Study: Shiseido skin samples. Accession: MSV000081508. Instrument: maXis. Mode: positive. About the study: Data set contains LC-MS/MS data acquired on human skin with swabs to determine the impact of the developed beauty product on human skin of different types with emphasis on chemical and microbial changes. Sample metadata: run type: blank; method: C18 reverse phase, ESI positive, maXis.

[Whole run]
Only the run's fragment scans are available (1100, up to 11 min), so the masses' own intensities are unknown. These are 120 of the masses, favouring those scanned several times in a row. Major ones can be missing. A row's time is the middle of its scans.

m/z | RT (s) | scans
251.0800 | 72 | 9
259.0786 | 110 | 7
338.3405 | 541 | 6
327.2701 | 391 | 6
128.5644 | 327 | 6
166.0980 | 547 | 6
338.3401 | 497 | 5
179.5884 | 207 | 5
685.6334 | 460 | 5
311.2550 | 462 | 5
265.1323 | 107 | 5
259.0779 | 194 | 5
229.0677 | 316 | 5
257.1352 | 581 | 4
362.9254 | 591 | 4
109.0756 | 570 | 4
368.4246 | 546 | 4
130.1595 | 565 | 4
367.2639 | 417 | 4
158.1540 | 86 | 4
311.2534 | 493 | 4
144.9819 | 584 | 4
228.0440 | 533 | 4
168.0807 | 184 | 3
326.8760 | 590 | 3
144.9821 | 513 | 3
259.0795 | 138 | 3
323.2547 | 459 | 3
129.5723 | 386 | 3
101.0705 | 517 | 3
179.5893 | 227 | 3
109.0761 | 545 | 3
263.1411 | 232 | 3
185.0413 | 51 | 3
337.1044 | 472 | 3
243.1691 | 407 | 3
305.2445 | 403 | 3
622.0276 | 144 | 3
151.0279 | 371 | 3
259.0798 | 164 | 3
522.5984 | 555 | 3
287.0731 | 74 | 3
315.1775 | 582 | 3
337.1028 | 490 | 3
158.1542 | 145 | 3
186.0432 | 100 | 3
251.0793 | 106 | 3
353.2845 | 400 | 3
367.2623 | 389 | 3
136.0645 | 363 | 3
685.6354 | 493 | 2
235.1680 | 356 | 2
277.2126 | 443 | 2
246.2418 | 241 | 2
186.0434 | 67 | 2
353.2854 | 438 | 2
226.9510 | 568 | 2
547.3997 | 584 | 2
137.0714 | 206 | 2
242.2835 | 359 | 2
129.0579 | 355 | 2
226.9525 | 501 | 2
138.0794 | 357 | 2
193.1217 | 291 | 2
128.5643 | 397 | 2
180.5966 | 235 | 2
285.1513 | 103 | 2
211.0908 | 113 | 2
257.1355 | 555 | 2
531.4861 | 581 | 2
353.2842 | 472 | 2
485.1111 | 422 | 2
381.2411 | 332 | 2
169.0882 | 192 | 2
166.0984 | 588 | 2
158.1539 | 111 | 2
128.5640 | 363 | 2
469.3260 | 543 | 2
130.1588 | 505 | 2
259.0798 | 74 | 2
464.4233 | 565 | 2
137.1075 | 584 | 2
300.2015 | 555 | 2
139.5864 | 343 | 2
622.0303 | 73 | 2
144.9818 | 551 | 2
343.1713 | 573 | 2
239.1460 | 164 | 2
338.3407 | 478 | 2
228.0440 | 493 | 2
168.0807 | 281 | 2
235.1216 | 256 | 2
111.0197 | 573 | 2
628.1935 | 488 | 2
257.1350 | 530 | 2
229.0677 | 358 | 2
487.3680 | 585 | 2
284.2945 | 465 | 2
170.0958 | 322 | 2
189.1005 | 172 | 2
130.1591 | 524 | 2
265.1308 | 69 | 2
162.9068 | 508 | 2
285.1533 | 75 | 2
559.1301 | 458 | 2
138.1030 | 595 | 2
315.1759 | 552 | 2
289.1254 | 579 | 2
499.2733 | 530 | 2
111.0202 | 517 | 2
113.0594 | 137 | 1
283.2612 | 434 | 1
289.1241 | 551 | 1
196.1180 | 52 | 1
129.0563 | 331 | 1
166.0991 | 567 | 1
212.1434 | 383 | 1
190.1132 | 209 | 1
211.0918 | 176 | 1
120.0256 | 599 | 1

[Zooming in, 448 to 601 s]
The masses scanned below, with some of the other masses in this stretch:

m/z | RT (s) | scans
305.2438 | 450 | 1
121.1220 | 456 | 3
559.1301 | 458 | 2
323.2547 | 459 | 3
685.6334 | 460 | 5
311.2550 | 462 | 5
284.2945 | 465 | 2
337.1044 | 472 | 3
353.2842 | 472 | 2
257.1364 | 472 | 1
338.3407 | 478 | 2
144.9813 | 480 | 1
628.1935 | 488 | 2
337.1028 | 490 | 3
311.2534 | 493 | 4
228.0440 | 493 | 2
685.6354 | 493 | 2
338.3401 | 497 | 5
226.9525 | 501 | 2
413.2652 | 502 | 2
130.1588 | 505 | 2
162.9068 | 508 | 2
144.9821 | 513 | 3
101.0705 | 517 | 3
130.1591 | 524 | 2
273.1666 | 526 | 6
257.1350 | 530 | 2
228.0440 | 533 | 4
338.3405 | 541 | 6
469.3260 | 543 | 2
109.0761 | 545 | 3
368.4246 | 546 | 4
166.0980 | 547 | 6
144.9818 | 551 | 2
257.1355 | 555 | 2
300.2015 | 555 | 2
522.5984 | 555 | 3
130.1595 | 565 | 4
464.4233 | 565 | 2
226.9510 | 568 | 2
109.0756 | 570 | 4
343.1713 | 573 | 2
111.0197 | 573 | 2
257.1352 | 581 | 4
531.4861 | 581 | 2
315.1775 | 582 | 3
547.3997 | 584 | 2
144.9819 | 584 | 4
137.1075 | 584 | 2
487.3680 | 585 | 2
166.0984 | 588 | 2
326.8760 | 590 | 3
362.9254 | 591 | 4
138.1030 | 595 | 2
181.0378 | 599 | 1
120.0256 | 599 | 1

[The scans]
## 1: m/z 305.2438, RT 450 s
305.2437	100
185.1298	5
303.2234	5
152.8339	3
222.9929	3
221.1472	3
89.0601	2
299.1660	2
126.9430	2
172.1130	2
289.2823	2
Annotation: Best ion formula, uncertain: C18H34NaO2+. This ion alone may not settle the call.

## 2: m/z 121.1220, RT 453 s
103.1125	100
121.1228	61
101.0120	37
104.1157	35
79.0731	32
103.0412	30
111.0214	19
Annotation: Losses from the precursor: H2O to 103.1125. By mass alone: 103.1125 C6H15O+. Formula: undetermined. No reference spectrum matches.

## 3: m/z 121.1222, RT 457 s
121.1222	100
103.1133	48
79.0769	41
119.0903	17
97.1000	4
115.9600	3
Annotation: By mass alone: 103.1133 C6H15O+. Formula: undetermined. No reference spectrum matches.

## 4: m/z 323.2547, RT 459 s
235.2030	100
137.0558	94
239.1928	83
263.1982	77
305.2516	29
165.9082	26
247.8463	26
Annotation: Best ion formula, uncertain: C18H36NaO3+. This ion alone may not settle the call. (p = 0.60).
Peaks:
- 137.0558 C6H10NaO2+
- 235.2030 C14H28NaO+
- 263.1982 C15H28NaO2+

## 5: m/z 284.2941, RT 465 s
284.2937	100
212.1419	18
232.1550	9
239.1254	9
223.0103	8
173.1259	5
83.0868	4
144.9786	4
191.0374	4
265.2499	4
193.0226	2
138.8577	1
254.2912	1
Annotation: Best ion formula, uncertain: C18H38NO+. This scan alone may not settle the call.

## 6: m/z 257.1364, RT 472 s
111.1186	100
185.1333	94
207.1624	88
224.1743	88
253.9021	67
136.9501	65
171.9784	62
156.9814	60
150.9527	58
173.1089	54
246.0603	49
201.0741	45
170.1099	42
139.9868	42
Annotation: Losses from the precursor: C4H8 to 201.0741. By mass alone: 111.1186 C8H15+. Formula: undetermined. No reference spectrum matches.

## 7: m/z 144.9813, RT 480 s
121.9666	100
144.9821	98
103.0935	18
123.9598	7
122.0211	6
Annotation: Best ion formula, uncertain: C2H7ClO3P+. Some main peaks are unassigned, so the spectrum may be mixed.

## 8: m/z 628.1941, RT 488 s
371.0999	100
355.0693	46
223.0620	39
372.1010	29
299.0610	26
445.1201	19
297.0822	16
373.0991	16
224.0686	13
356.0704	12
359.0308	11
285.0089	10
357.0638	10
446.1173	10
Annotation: Reads as siloxane background ion. (p = 0.95)

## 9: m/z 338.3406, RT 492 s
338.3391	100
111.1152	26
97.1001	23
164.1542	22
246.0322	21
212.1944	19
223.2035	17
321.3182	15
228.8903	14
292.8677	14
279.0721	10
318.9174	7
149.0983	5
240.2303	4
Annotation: C22H44NO+; most likely C22H43NO as [M+H]+. No structure assigned. This scan alone may not settle the call. (p = 0.72).
Peaks:
- 97.1001 C7H13+
- 111.1152 C8H15+
- 223.2035 C15H27O+
- 240.2303 C15H30NO+
- 321.3182 C22H41O+
- 338.3391 C22H44NO+ precursor

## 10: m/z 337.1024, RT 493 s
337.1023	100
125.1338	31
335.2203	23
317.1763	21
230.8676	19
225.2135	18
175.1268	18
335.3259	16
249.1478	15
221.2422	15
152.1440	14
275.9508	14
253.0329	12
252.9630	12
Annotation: By mass alone: 125.1338 C9H17+. Formula: undetermined. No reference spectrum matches.

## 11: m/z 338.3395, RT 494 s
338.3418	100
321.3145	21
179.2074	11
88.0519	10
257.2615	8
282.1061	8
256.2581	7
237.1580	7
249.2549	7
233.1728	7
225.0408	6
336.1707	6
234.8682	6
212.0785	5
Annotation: Ion formula C22H44NO+; adduct and structure open. This scan alone may not settle the call.

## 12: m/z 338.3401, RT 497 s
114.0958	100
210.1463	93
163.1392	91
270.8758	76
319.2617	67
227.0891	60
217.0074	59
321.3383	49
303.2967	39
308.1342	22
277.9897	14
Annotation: Best ion formula, uncertain: C22H44NO+. This scan alone may not settle the call.

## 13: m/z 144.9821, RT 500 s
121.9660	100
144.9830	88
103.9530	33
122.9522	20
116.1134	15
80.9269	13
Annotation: Best ion formula, uncertain: C5H2N2NaS+. This scan alone may not settle the call. Some main peaks are unassigned, so the spectrum may be mixed.

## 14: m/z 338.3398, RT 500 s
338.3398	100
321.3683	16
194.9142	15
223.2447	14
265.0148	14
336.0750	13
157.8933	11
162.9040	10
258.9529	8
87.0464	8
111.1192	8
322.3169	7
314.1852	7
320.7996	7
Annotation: Best ion formula, uncertain: C22H44NO+. This scan alone may not settle the call.

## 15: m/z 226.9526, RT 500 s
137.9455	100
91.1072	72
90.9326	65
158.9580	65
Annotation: Reads as salt cluster ion. This scan alone may not settle the call. (p = 0.95)

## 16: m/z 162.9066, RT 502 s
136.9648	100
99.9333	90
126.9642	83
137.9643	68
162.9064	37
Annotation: Reads as inorganic or metal-containing ion. This scan alone may not settle the call. (p = 0.66)

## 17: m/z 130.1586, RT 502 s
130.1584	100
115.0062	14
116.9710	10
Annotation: Best ion formula, uncertain: C8H20N+. This scan alone may not settle the call.

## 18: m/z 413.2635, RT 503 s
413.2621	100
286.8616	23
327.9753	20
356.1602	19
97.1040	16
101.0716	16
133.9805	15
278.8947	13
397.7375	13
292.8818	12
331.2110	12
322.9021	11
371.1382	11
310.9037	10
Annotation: Best ion formula, uncertain: C24H38NaO4+. This scan alone may not settle the call. Some main peaks are unassigned, so the spectrum may be mixed.

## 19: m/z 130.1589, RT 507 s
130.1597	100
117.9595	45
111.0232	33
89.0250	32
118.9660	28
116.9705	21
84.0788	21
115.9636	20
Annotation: Best ion formula, uncertain: C8H20N+. Some main peaks are unassigned, so the spectrum may be mixed.

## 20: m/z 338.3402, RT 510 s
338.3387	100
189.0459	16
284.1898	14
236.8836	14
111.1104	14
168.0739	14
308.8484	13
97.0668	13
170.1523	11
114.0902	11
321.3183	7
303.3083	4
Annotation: Ion formula C22H44NO+; adduct and structure open. This scan alone may not settle the call.

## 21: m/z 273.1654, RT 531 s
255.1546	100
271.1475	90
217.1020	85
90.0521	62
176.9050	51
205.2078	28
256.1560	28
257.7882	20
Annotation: Losses from the precursor: H2O to 255.1546, C4H8 to 217.1020. Formula: undetermined. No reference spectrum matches.

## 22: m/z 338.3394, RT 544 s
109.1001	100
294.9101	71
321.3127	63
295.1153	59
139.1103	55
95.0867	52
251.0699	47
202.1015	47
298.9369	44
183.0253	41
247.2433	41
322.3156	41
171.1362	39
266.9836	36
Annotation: Losses from the precursor: NH3 to 321.3127. By mass alone: 95.0867 C7H11+. Formula: undetermined. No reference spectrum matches.

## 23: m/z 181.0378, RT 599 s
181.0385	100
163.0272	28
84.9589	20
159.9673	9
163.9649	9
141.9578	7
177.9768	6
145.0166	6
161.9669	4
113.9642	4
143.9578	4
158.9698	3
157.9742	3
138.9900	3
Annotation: Losses from the precursor: H2O to 163.0272, 2 H2O to 145.0166, C3H6 to 138.9900. Formula: undetermined. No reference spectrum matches.

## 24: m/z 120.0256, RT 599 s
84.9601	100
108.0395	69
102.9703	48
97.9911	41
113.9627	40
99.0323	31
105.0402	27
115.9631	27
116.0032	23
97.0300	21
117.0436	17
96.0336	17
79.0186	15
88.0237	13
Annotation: Reads as inorganic or metal-containing ion. This scan alone may not settle the call. (p = 0.77)

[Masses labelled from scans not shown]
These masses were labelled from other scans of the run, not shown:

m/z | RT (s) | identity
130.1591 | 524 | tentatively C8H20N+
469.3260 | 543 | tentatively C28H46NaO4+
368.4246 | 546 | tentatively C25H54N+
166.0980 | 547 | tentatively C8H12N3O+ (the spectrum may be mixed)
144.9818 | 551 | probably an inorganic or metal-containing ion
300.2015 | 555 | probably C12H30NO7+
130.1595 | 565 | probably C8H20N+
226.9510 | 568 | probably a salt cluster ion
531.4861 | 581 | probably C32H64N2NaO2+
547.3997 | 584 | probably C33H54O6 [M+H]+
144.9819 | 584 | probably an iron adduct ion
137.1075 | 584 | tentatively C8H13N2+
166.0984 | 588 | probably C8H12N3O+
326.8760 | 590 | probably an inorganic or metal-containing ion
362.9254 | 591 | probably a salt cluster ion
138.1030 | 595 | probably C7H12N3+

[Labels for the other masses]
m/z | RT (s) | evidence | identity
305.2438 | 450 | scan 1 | tentatively C18H34NaO2+
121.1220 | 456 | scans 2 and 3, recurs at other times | not assigned (perhaps background, or a peak's tail)
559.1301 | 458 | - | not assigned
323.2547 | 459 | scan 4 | tentatively C18H36NaO3+
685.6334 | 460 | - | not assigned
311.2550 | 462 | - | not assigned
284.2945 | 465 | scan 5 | tentatively C18H38NO+
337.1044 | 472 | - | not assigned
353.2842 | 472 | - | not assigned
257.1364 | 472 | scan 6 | not assigned
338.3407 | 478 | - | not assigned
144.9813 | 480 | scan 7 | tentatively C2H7ClO3P+ (the spectrum may be mixed)
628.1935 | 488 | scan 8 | probably a siloxane background ion
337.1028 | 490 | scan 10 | not assigned
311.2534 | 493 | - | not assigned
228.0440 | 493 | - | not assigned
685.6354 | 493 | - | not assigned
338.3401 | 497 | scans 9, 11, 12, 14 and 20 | probably C22H43NO [M+H]+
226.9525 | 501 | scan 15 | probably a salt cluster ion
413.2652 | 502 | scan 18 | tentatively C24H38NaO4+ (the spectrum may be mixed)
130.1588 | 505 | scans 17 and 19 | tentatively C8H20N+
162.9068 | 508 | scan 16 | probably an inorganic or metal-containing ion
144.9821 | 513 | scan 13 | tentatively C5H2N2NaS+ (the spectrum may be mixed)
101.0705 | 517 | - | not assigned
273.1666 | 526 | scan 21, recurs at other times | not assigned (perhaps background, or a peak's tail)
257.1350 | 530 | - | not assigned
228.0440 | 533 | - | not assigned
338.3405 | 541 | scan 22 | not assigned
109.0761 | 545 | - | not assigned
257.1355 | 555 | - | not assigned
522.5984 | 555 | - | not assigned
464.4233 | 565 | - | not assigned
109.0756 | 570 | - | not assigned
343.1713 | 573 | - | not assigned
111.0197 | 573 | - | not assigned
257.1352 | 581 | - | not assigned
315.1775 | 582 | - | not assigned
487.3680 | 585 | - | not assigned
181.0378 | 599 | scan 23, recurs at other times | not assigned (perhaps background, or a peak's tail)
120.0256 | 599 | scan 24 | probably an inorganic or metal-containing ion